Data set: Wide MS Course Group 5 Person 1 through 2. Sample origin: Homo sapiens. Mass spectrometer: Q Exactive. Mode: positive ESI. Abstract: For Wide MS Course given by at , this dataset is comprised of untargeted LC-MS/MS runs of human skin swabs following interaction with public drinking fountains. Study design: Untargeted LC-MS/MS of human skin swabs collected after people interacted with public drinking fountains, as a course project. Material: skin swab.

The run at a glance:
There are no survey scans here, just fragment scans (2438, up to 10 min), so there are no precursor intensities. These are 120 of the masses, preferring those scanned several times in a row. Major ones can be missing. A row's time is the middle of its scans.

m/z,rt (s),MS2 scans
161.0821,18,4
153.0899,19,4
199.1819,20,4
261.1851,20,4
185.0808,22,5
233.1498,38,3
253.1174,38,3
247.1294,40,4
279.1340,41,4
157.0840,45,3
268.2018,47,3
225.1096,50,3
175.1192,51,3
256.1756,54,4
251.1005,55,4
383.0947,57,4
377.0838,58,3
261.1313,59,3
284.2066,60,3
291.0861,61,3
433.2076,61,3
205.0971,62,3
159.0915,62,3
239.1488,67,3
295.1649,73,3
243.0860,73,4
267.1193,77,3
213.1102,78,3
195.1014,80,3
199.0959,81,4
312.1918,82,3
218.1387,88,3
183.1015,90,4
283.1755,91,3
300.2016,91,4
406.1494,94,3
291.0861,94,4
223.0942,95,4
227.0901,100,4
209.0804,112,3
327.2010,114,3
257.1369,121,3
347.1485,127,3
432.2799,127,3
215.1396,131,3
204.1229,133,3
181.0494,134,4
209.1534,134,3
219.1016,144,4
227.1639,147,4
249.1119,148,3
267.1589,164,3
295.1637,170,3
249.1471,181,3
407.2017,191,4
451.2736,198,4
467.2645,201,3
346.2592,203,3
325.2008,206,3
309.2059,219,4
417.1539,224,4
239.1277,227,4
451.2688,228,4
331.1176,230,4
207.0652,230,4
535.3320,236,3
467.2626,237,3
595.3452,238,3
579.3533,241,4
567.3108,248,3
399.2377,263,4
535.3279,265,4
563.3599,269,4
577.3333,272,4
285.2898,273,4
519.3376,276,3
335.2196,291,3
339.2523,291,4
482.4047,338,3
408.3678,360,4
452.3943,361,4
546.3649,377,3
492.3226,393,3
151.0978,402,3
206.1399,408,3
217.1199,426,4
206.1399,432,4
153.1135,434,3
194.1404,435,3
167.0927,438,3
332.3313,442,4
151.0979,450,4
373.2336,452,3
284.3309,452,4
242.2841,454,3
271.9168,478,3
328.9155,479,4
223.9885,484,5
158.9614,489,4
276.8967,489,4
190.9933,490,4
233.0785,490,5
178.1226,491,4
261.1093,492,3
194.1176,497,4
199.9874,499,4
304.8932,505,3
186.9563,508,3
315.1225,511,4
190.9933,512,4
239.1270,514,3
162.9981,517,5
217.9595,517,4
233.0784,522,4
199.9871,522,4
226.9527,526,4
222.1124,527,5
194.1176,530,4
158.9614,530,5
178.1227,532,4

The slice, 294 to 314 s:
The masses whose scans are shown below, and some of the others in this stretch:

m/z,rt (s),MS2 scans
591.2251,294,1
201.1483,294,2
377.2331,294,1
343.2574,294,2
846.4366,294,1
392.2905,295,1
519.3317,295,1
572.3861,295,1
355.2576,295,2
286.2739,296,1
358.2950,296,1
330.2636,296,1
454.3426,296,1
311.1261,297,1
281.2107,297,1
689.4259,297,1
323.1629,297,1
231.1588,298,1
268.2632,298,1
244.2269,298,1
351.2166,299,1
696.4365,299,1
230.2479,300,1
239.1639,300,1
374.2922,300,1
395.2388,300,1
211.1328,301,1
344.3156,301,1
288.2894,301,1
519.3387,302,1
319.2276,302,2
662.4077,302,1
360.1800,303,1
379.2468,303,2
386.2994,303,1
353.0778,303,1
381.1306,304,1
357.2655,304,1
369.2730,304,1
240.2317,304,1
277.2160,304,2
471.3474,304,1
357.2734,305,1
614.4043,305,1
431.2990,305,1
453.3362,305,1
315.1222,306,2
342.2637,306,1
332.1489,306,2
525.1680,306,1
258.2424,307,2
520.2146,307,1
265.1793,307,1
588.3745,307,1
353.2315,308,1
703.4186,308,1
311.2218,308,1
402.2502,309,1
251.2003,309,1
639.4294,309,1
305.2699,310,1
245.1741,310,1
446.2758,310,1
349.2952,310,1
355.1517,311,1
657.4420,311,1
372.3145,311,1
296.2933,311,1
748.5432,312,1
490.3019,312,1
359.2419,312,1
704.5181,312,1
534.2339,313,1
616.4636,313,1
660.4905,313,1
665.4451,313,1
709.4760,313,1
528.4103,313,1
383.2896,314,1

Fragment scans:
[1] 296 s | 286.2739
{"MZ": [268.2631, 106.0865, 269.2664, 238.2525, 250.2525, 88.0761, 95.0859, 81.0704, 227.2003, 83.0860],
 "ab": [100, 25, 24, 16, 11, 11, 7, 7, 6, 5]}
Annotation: Composition C17H36NO2+; not identified further.
Annotated peaks:
81.0704: C6H9+
83.0860: C6H11+
88.0761: C4H10NO+
95.0859: C7H11+
106.0865: C4H12NO2+
227.2003: C14H27O2+ loss of C3H9N
238.2525: C16H32N+ loss of CH4O2
250.2525: C17H32N+ loss of 2 H2O
268.2631: C17H34NO+ loss of H2O

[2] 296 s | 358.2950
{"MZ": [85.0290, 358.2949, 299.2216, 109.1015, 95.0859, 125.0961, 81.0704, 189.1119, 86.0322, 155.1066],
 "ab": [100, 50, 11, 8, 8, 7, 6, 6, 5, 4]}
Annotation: [M+H]+ of CAR 13:0, C20H39NO4 (rule-based lipid annotation).
Annotated peaks:
81.0704: C6H9+
85.0290: C4H5O2+
95.0859: C7H11+
109.1015: C8H13+
125.0961: C8H13O+
155.1066: C9H15O2+
189.1119: C9H17O4+
299.2216: C17H31O4+ loss of C3H9N
358.2949: precursor

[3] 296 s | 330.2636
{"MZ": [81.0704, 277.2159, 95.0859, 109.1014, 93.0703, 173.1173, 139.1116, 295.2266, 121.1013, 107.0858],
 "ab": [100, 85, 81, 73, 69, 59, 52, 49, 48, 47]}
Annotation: Likely formula C18H32O4 ([M+NH4]+, ion C18H36NO4+).
Annotated peaks:
81.0704: C6H9+
93.0703: C7H9+
95.0859: C7H11+
107.0858: C8H11+
109.1014: C8H13+
121.1013: C9H13+
139.1116: C9H15O+
173.1173: C9H17O3+
277.2159: C18H29O2+ loss of 2 H2O + NH3
295.2266: C18H31O3+ loss of H2O + NH3

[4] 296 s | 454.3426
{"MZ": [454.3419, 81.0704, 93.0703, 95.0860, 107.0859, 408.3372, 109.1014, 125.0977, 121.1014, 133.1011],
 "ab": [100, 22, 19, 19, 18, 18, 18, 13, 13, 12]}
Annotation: Neutral losses: CH2O2 to 408.3372. Candidate ion formulas, none certain: C28H44N3O2+ 0.63. Top candidate: [M+H]+ of C28H43N3O2. Under C28H44N3O2+: assigned ions: 408.3372 C27H42N3+, 133.1011 C10H13+, 121.1014 C9H13+, 109.1014 C8H13+, 107.0859 C8H11+, 95.0860 C7H11+, 93.0703 C7H9+, 81.0704 C6H9+. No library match.

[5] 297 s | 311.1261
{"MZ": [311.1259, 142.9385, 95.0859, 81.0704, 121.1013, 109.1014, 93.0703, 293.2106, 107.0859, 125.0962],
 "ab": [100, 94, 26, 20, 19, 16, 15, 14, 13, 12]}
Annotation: By mass alone: 121.1013 C9H13+, 109.1014 C8H13+, 107.0859 C8H11+, 95.0859 C7H11+, 93.0703 C7H9+, 81.0704 C6H9+. No formula scored well. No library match.

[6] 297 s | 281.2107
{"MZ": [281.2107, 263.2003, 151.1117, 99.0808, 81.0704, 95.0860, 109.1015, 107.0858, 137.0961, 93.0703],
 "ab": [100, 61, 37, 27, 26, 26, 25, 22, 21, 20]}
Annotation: Likely formula C17H28O3 ([M+H]+, ion C17H29O3+).
Annotated peaks:
81.0704: C6H9+
93.0703: C7H9+
95.0860: C7H11+
99.0808: C6H11O+
107.0858: C8H11+
109.1015: C8H13+
137.0961: C9H13O+
151.1117: C10H15O+
263.2003: C17H27O2+ loss of H2O
281.2107: precursor

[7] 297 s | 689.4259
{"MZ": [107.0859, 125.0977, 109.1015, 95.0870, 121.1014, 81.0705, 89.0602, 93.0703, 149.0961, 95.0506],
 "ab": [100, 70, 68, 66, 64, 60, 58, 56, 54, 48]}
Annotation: By mass alone: 121.1014 C9H13+, 109.1015 C8H13+, 107.0859 C8H11+, 93.0703 C7H9+, 89.0602 C4H9O2+, 81.0705 C6H9+. No formula scored well. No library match.

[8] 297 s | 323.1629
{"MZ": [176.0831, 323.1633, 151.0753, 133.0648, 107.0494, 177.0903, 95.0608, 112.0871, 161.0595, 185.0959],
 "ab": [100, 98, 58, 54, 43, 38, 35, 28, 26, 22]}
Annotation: By mass alone: 107.0494 C7H7O+, 95.0608 C5H7N2+. No formula scored well. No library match.

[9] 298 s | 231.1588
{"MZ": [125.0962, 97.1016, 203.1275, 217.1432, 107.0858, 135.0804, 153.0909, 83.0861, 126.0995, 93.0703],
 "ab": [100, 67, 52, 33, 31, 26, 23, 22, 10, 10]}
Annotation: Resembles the [M+H]+ spectrum of Azelaic acid (O=C(O)CCCCCCCC(=O)O, m/z 189.1121); the precursor differs by +C3H6. (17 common, 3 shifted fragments) That gives C12H22O4 ([M+H]+). Treat the relationship as a lead only.
Annotated peaks:
83.0861: C6H11+
93.0703: C7H9+
97.1016: C7H13+
107.0858: C8H11+
125.0962: C8H13O+
135.0804: C9H11O+
153.0909: C9H13O2+

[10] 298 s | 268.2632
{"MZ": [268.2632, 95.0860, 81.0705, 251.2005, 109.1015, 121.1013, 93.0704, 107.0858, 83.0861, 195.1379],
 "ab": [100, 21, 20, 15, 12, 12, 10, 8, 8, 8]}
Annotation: Tentative composition C17H34NO+. The call may need more than this one scan.
Annotated peaks:
81.0705: C6H9+
83.0861: C6H11+
93.0704: C7H9+
95.0860: C7H11+
107.0858: C8H11+
109.1015: C8H13+
121.1013: C9H13+
268.2632: precursor
Structure candidates for C17H33NO [M+H]+, most likely first:
0.20 N-[(E)-pentadec-2-enyl]acetamide, CCCCCCCCCCCCC=CCNC(C)=O
0.80 none of these

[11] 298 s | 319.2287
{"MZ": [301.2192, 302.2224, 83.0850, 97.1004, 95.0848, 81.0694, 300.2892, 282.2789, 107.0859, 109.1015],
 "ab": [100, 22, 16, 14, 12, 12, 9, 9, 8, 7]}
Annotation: Neutral losses: H2O to 301.2192. Candidate ion formulas, none certain: C17H35O3S+ 0.79. Top candidate: [M+H]+ of C17H34O3S. Under C17H35O3S+: peaks explained: 301.2192 C17H33O2S+, 109.1015 C8H13+, 107.0859 C8H11+, 97.1004 C7H13+, 95.0848 C7H11+, 83.0850 C6H11+, 81.0694 C6H9+. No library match.

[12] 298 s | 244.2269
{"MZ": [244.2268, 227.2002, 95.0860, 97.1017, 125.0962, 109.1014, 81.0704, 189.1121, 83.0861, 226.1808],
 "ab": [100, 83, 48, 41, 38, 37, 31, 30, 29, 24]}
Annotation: Tentatively N-lauroylethanolamine, CCCCCCCCCCCC(=O)NCCO or a related isomer (C14H29NO2, [M+H]+).
Annotated peaks:
81.0704: C6H9+
83.0861: C6H11+
95.0860: C7H11+
97.1017: C7H13+
109.1014: C8H13+
125.0962: C8H13O+
227.2002: C14H27O2+ loss of NH3
244.2268: precursor

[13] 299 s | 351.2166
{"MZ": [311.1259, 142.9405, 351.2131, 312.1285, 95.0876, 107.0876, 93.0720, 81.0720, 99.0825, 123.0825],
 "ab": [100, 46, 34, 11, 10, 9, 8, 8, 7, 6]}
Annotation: Tentative composition C20H31O5+. This scan alone may not settle the call. Some main peaks are unassigned, so the spectrum may be mixed.

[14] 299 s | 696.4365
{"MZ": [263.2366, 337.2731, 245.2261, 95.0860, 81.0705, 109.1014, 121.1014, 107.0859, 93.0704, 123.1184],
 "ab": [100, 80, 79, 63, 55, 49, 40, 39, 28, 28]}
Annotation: By mass alone: 121.1014 C9H13+, 109.1014 C8H13+, 107.0859 C8H11+, 95.0860 C7H11+, 93.0704 C7H9+, 81.0705 C6H9+. No formula scored well. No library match.

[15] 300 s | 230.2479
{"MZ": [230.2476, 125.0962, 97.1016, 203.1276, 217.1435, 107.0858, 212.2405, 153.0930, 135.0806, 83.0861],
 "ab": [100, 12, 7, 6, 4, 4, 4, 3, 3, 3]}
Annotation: Composition C14H32NO+; not identified further.

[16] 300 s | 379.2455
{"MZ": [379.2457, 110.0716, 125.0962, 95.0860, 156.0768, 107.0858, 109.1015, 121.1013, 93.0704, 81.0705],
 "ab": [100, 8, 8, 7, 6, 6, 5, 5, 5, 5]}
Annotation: Likely formula C20H36O5 ([M+Na]+, ion C20H36NaO5+). This scan alone may not settle the call.
Annotated peaks:
81.0705: C6H9+
93.0704: C7H9+
95.0860: C7H11+
107.0858: C8H11+
109.1015: C8H13+
121.1013: C9H13+
125.0962: C8H13O+
379.2457: precursor

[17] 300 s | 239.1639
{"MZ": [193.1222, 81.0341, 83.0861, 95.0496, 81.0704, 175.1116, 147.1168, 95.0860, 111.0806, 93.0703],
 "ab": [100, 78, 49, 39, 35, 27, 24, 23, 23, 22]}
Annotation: Composition C14H23O3+; not identified further.
Annotated peaks:
81.0341: C5H5O+
81.0704: C6H9+
83.0861: C6H11+
93.0703: C7H9+
95.0496: C6H7O+
95.0860: C7H11+
111.0806: C7H11O+
147.1168: C11H15+ loss of C3H8O3
175.1116: C12H15O+
193.1222: C12H17O2+ loss of C2H6O

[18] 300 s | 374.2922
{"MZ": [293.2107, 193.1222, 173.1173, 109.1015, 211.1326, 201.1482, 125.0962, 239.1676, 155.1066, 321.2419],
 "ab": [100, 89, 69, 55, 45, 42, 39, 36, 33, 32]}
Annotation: Appears at about the same time as scan 16, and together they fit one molecule, C20H36O5, as [M+Na]+ there and [M+NH4]+ here. From this scan alone: By mass alone: 109.1015 C8H13+. No formula scored well. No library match.

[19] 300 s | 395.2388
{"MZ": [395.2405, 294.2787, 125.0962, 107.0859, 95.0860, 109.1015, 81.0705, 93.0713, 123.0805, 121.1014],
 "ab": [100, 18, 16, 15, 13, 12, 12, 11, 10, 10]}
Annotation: By mass alone: 121.1014 C9H13+, 109.1015 C8H13+, 107.0859 C8H11+, 95.0860 C7H11+, 81.0705 C6H9+. No formula scored well. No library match.

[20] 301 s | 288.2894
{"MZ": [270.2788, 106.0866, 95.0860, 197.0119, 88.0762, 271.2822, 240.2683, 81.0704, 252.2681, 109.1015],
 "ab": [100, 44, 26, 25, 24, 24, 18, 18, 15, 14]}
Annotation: Composition C17H38NO2+; not identified further.
Annotated peaks:
81.0704: C6H9+
88.0762: C4H10NO+
95.0860: C7H11+
106.0866: C4H12NO2+
109.1015: C8H13+
240.2683: C16H34N+ loss of CH4O2
252.2681: C17H34N+ loss of 2 H2O
270.2788: C17H36NO+ loss of H2O
Structure candidates for C17H34O2 [M+NH4]+, most likely first:
0.26 FA 17:0, CCCCCCCCCCCCCCCCC(=O)O
0.74 none of these

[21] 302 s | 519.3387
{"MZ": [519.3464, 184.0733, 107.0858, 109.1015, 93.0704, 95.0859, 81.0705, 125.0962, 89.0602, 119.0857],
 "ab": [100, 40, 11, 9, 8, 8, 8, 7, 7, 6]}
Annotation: By mass alone: 119.0857 C9H11+, 109.1015 C8H13+, 107.0858 C8H11+, 95.0859 C7H11+, 93.0704 C7H9+, 89.0602 C4H9O2+, 81.0705 C6H9+. No formula scored well. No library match.

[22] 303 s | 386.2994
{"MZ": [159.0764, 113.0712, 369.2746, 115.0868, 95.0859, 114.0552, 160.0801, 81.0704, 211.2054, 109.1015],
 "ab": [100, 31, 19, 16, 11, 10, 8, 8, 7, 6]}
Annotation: Likely formula C20H39N3O4 ([M+H]+, ion C20H40N3O4+).
Annotated peaks:
81.0704: C6H9+
95.0859: C7H11+
109.1015: C8H13+
113.0712: C5H9N2O+
114.0552: C5H8NO2+
115.0868: C5H11N2O+
159.0764: C6H11N2O3+
211.2054: C14H27O+
369.2746: C20H37N2O4+ loss of NH3
Structure candidates for C20H39N3O4 [M+H]+, most likely first:
0.12 Citrulline-C14:0, CCCCCCCCCCCCCC(=O)NC(CCCNC(N)=O)C(=O)O (in silico)
0.88 none of these

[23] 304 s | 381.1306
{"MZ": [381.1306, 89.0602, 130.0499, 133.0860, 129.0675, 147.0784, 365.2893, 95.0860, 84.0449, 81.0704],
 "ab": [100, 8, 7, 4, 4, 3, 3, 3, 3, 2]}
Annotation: Likely formula C20H22O6 ([M+Na]+, ion C20H22NaO6+).
Annotated peaks:
81.0704: C6H9+
89.0602: C4H9O2+
95.0860: C7H11+
133.0860: C6H13O3+
147.0784: C8H12NaO+
381.1306: precursor
Structure candidates for C20H22O6 [M+Na]+, most likely first:
0.18 Triptonide, CC(C)C12OC1C1OC13C1(C)CCC4=C(COC4=O)C1CC1OC13C2=O
0.07 pinoresinol, COc1cc(C2OCC3C(c4ccc(O)c(OC)c4)OCC23)ccc1O
0.75 none of these

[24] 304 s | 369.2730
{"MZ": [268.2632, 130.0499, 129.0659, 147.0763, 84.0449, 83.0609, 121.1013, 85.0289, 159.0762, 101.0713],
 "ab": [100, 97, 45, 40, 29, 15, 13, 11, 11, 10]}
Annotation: Comes out with scan 22, and the two masses fit one molecule, C20H39N3O4, as [M+H]+ there and [M+H-NH3]+ here. That would make the ion C20H37N2O4+.
Annotated peaks:
83.0609: C4H7N2+
84.0449: C4H6NO+
85.0289: C4H5O2+
101.0713: C4H9N2O+
121.1013: C9H13+
129.0659: C5H9N2O2+
130.0499: C5H8NO3+
147.0763: C5H11N2O3+
159.0762: C6H11N2O3+
268.2632: C17H34NO+

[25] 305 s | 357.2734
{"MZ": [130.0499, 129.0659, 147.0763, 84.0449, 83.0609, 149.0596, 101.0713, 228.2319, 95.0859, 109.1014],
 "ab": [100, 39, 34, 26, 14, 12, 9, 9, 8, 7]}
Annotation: Putatively Gln-C14:0 (C19H36N2O4, [M+H]+): CCCCCCCCCCCCCC(=O)NC(CCC(N)=O)C(=O)O Branching and double-bond position are not determined by this spectrum.
Annotated peaks:
83.0609: C4H7N2+
84.0449: C4H6NO+
95.0859: C7H11+
101.0713: C4H9N2O+
109.1014: C8H13+
129.0659: C5H9N2O2+
130.0499: C5H8NO3+
147.0763: C5H11N2O3+
149.0596: C9H9O2+
228.2319: C14H30NO+

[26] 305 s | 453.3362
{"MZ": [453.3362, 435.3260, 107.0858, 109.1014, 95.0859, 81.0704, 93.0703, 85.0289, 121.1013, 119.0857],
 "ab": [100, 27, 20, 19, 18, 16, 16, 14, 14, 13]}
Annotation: Composition C30H45O3+; not identified further.
Annotated peaks:
81.0704: C6H9+
85.0289: C4H5O2+
93.0703: C7H9+
95.0859: C7H11+
107.0858: C8H11+
109.1014: C8H13+
119.0857: C9H11+
121.1013: C9H13+
435.3260: C30H43O2+ loss of H2O
453.3362: precursor

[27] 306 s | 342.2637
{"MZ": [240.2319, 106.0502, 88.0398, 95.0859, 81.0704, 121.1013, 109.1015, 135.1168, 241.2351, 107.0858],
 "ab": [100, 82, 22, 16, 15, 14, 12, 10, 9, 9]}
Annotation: FA 16:1 amide of serine, C19H35NO4, [M+H]+ (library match). The chain is known only by its carbons and double bonds.
Annotated peaks:
81.0704: C6H9+
88.0398: C3H6NO2+
95.0859: C7H11+
106.0502: C3H8NO3+
107.0858: C8H11+
109.1015: C8H13+
121.1013: C9H13+
135.1168: C10H15+
240.2319: C15H30NO+

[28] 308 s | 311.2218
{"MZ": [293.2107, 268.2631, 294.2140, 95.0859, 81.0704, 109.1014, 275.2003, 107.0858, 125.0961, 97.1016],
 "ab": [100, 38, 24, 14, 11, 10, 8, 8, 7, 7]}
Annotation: Likely formula C18H30O4 ([M+H]+, ion C18H31O4+).
Annotated peaks:
81.0704: C6H9+
95.0859: C7H11+
97.1016: C7H13+
107.0858: C8H11+
109.1014: C8H13+
125.0961: C8H13O+
275.2003: C18H27O2+ loss of 2 H2O
293.2107: C18H29O3+ loss of H2O

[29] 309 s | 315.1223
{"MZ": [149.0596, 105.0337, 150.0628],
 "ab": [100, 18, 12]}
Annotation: [M+H]+ of C18H18O5; probably Diethylene glycol dibenzoate, O=C(OCCOCCOC(=O)c1ccccc1)c1ccccc1 or a near isomer.
Annotated peaks:
105.0337: C7H5O+
149.0596: C9H9O2+
Structure candidates for C18H18O5 [M+H]+, most likely first:
0.42 Diethylene glycol dibenzoate, O=C(OCCOCCOC(=O)c1ccccc1)c1ccccc1
0.58 none of these

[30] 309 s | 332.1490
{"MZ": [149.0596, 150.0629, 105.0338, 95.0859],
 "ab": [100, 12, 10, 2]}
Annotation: Elutes with scan 29, and together they fit one molecule, C18H18O5, as [M+H]+ there and [M+NH4]+ here. [M+NH4]+ of C18H18O5: Diethylene glycol dibenzoate, O=C(OCCOCCOC(=O)c1ccccc1)c1ccccc1. Likely class: Benzene and substituted derivatives.
Annotated peaks:
105.0338: C7H5O+ benzoyl
149.0596: C9H9O2+ (piece *CCOC(=O)c1ccccc1)
Structure candidates for C18H18O5 [M+NH4]+, most likely first:
0.97 Diethylene glycol dibenzoate, O=C(OCCOCCOC(=O)c1ccccc1)c1ccccc1
0.03 none of these

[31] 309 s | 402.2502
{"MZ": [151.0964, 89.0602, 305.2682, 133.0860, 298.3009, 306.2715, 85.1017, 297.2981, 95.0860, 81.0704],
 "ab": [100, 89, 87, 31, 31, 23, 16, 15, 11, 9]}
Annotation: Likely formula C17H36O7S ([M+NH4]+, ion C17H40NO7S+).
Annotated peaks:
81.0704: C6H9+
85.1017: C6H13+
89.0602: C4H9O2+
95.0860: C7H11+
133.0860: C6H13O3+
151.0964: C6H15O4+
305.2682: C17H37O4+ loss of H3NO3S
Structure candidates for C17H36O7S [M+NH4]+, most likely first:
0.38 2-[2-(2-undecoxyethoxy)ethoxy]ethyl hydrogen sulfate, CCCCCCCCCCCOCCOCCOCCOS(=O)(=O)O
0.62 none of these

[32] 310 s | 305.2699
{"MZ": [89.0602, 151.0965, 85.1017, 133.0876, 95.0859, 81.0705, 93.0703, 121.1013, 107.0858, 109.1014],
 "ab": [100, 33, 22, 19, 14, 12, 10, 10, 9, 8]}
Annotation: Tentatively 2-[2-(2-undecoxyethoxy)ethoxy]ethanol, CCCCCCCCCCCOCCOCCOCCO or a related isomer (C17H36O4, [M+H]+). Likely class: Organooxygen compounds.
Annotated peaks:
81.0705: C6H9+
85.1017: C6H13+
93.0703: C7H9+
95.0859: C7H11+
107.0858: C8H11+
109.1014: C8H13+
121.1013: C9H13+
151.0965: C6H15O4+

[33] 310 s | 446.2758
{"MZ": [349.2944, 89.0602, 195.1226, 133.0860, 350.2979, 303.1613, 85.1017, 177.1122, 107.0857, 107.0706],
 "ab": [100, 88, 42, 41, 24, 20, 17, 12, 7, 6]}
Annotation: By mass alone: 107.0857 C8H11+, 107.0706 C4H11O3+, 89.0602 C4H9O2+, 85.1017 C6H13+. No formula scored well. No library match.

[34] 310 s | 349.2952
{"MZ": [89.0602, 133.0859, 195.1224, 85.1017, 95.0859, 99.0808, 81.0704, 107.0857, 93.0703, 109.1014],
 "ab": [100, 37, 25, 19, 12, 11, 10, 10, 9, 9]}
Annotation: Tentatively 2-[2-[2-(2-undecoxyethoxy)ethoxy]ethoxy]ethanol, CCCCCCCCCCCOCCOCCOCCOCCO or a related isomer (C19H40O5, [M+H]+). Likely class: Organooxygen compounds.
Annotated peaks:
81.0704: C6H9+
85.1017: C6H13+
93.0703: C7H9+
95.0859: C7H11+
99.0808: C6H11O+
107.0857: C8H11+
109.1014: C8H13+
195.1224: C8H19O5+

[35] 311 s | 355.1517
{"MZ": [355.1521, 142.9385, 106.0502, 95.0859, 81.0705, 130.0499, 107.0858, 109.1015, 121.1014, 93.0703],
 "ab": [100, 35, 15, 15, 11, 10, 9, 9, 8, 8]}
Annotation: By mass alone: 130.0499 C5H8NO3+, 121.1014 C9H13+, 109.1015 C8H13+, 107.0858 C8H11+, 106.0502 C3H8NO3+, 95.0859 C7H11+, 93.0703 C7H9+, 81.0705 C6H9+. No formula scored well. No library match.

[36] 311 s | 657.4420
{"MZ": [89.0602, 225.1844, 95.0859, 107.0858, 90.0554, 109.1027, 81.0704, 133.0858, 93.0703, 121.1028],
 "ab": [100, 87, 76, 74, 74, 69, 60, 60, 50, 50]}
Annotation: By mass alone: 107.0858 C8H11+, 95.0859 C7H11+, 93.0703 C7H9+, 90.0554 C3H8NO2+, 89.0602 C4H9O2+, 81.0704 C6H9+. No formula scored well. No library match.

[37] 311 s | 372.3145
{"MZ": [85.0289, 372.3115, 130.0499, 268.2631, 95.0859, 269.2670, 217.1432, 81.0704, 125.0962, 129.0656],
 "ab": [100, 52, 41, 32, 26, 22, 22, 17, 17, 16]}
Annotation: By mass alone: 130.0499 C5H8NO3+, 129.0656 C5H9N2O2+, 95.0859 C7H11+, 85.0289 C4H5O2+, 81.0704 C6H9+. No formula scored well. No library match.

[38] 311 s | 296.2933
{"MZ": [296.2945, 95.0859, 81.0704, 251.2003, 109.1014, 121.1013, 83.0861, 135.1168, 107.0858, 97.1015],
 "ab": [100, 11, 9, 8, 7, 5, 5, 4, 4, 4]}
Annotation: By mass alone: 109.1014 C8H13+, 97.1015 C7H13+, 95.0859 C7H11+, 83.0861 C6H11+, 81.0704 C6H9+. No formula scored well. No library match.

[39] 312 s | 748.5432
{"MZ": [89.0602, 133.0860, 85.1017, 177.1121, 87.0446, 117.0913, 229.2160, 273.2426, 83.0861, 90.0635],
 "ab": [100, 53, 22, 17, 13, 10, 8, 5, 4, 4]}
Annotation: Tentatively CCCCCCCCCCOCCOCCOCCOCCOCCOCCOCCOCCOCCOCCOCCOCCOCCO or a related isomer (C36H74O14, [M+NH4]+). Likely class: Organooxygen compounds. This scan alone may not settle the call.
Annotated peaks:
83.0861: C6H11+
85.1017: C6H13+
87.0446: C4H7O2+
89.0602: C4H9O2+
117.0913: C6H13O2+
133.0860: C6H13O3+
177.1121: C8H17O4+
229.2160: C14H29O2+
273.2426: C16H33O3+

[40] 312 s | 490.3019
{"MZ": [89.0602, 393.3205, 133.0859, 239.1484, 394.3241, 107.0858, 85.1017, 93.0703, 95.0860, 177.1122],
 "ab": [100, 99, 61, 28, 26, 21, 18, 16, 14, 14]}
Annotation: Likely formula C21H44O9S ([M+NH4]+, ion C21H48NO9S+). Likely class: Organic sulfuric acids and derivatives. This scan alone may not settle the call.
Annotated peaks:
85.1017: C6H13+
89.0602: C4H9O2+
93.0703: C7H9+
95.0860: C7H11+
107.0858: C8H11+
133.0859: C6H13O3+
177.1122: C8H17O4+
239.1484: C10H23O6+
393.3205: C21H45O6+ loss of H3NO3S
Structure candidates for C21H44O9S [M+NH4]+, most likely first:
0.15 CCCCCCCCCCCOCCOCCOCCOCCOCCOS(=O)(=O)O (in silico)
0.85 none of these

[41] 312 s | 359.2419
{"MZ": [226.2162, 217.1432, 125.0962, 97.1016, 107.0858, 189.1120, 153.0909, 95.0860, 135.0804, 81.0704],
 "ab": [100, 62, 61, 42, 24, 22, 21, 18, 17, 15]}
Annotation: Likely formula C19H34O6 ([M+H]+, ion C19H35O6+).
Annotated peaks:
81.0704: C6H9+
95.0860: C7H11+
97.1016: C7H13+
107.0858: C8H11+
125.0962: C8H13O+
135.0804: C9H11O+
153.0909: C9H13O2+
189.1120: C9H17O4+
217.1432: C11H21O4+

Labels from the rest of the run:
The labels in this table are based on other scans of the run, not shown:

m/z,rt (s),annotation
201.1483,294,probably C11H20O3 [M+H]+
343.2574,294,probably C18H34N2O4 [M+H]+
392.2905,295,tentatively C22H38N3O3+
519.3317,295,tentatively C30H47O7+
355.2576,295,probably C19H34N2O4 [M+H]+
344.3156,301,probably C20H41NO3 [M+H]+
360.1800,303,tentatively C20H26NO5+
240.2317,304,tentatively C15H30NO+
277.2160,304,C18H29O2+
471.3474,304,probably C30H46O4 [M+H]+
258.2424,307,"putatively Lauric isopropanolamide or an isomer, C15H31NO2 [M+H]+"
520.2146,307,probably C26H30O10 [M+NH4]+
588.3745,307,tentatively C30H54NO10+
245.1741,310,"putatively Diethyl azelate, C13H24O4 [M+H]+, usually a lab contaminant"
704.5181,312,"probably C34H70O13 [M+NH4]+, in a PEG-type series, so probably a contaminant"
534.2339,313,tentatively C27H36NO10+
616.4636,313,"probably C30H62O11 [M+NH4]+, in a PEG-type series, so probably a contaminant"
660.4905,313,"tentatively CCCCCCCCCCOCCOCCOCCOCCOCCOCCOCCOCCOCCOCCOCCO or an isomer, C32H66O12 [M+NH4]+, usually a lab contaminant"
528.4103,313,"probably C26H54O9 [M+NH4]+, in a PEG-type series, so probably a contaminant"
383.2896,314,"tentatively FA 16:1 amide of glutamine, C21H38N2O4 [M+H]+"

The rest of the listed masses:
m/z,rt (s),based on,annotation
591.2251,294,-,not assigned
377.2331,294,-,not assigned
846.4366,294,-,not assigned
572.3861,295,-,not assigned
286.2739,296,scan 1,C17H36NO2+
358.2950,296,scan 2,"CAR 13:0, C20H39NO4 [M+H]+"
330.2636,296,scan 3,probably C18H32O4 [M+NH4]+
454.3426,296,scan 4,not assigned
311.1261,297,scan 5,not assigned
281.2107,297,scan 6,probably C17H28O3 [M+H]+
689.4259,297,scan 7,not assigned
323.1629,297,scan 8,not assigned
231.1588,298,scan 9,probably C12H22O4 [M+H]+
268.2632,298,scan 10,tentatively C17H34NO+
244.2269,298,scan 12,"tentatively N-lauroylethanolamine or an isomer, C14H29NO2 [M+H]+"
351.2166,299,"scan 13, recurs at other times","tentatively C20H31O5+ (the spectrum may be mixed) (perhaps background, or a peak's tail)"
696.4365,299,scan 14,not assigned
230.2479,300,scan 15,probably C14H32NO+
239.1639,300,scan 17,C14H23O3+
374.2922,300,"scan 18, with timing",probably [M+NH4]+ of the molecule that gives 379.2468 (C20H36O5)
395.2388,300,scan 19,not assigned
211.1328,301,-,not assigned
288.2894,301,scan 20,C17H38NO2+
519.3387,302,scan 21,not assigned
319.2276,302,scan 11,not assigned
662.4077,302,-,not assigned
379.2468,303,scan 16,probably C20H36O5 [M+Na]+
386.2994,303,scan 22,probably C20H39N3O4 [M+H]+
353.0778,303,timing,"probably [M+K]+ of the molecule that gives 315.1222 (likely Diethylene glycol dibenzoate or an isomer), usually a lab contaminant"
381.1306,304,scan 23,probably C20H22O6 [M+Na]+
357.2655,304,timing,probably [M+H]+ of the molecule that gives 379.2468 (C20H36O5)
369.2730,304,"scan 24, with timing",probably [M+H-NH3]+ of the molecule that gives 386.2994 (C20H39N3O4)
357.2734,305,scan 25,"putatively Gln-C14:0 or an isomer, C19H36N2O4 [M+H]+"
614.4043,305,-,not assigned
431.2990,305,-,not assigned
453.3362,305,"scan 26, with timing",probably [M+H-H2O]+ of the molecule that gives 471.3474 (C30H46O4)
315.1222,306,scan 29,"likely Diethylene glycol dibenzoate or an isomer, C18H18O5 [M+H]+, usually a lab contaminant"
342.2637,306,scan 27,"putatively FA 16:1 amide of serine, C19H35NO4 [M+H]+"
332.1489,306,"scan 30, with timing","probably [M+NH4]+ of the molecule that gives 315.1222 (likely Diethylene glycol dibenzoate or an isomer), usually a lab contaminant"
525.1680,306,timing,probably [M+Na]+ of the molecule that gives 520.2146 (C26H30O10)
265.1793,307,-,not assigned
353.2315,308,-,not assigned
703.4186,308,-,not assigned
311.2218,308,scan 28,probably C18H30O4 [M+H]+
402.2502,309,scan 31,probably C17H36O7S [M+NH4]+
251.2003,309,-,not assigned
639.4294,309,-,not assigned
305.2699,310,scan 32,"tentatively 2-[2-(2-undecoxyethoxy)ethoxy]ethanol or an isomer, C17H36O4 [M+H]+, usually a lab contaminant"
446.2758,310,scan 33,not assigned
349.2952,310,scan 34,"tentatively 2-[2-[2-(2-undecoxyethoxy)ethoxy]ethoxy]ethanol or an isomer, C19H40O5 [M+H]+, usually a lab contaminant"
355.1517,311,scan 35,not assigned
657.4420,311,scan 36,not assigned
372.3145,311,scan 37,not assigned
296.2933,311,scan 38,not assigned
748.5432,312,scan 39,"tentatively CCCCCCCCCCOCCOCCOCCOCCOCCOCCOCCOCCOCCOCCOCCOCCOCCO or an isomer, C36H74O14 [M+NH4]+, usually a lab contaminant"
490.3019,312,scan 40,probably C21H44O9S [M+NH4]+
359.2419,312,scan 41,probably C19H34O6 [M+H]+
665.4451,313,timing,"probably [M+Na]+ of the molecule that gives 660.4905 (tentatively CCCCCCCCCCOCCOCCOCCOCCOCCOCCOCCOCCOCCOCCOCCO or an isomer), usually a lab contaminant"
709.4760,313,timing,"probably [M+Na]+ of the molecule that gives 704.5181 (C34H70O13), in a PEG-type series, so probably a contaminant"

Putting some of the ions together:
- At 303 s, 3 masses probably come from one molecule, C20H36O5: 379.2468 [M+Na]+, 357.2655 [M+H]+ and 374.2922 [M+NH4]+.
- At 303 s, 2 masses probably come from one molecule, C20H39N3O4: 386.2994 [M+H]+ and 369.2730 [M+H-NH3]+.
- At 304 s, 2 masses probably come from one molecule, C30H46O4: 471.3474 [M+H]+ and 453.3362 [M+H-H2O]+.
- At 306 s, 3 masses probably come from one molecule, likely Diethylene glycol dibenzoate or an isomer (C18H18O5), usually a lab contaminant: 315.1222 [M+H]+, 332.1489 [M+NH4]+ and 353.0778 [M+K]+.
- At 307 s, 2 masses probably come from one molecule, C26H30O10: 520.2146 [M+NH4]+ and 525.1680 [M+Na]+.
- At 312 s, 2 masses probably come from one molecule, C34H70O13, in a PEG-type series, so probably a contaminant: 704.5181 [M+NH4]+ and 709.4760 [M+Na]+.
- At 313 s, 2 masses probably come from one molecule, tentatively CCCCCCCCCCOCCOCCOCCOCCOCCOCCOCCOCCOCCOCCOCCO or an isomer (C32H66O12), usually a lab contaminant: 660.4905 [M+NH4]+ and 665.4451 [M+Na]+.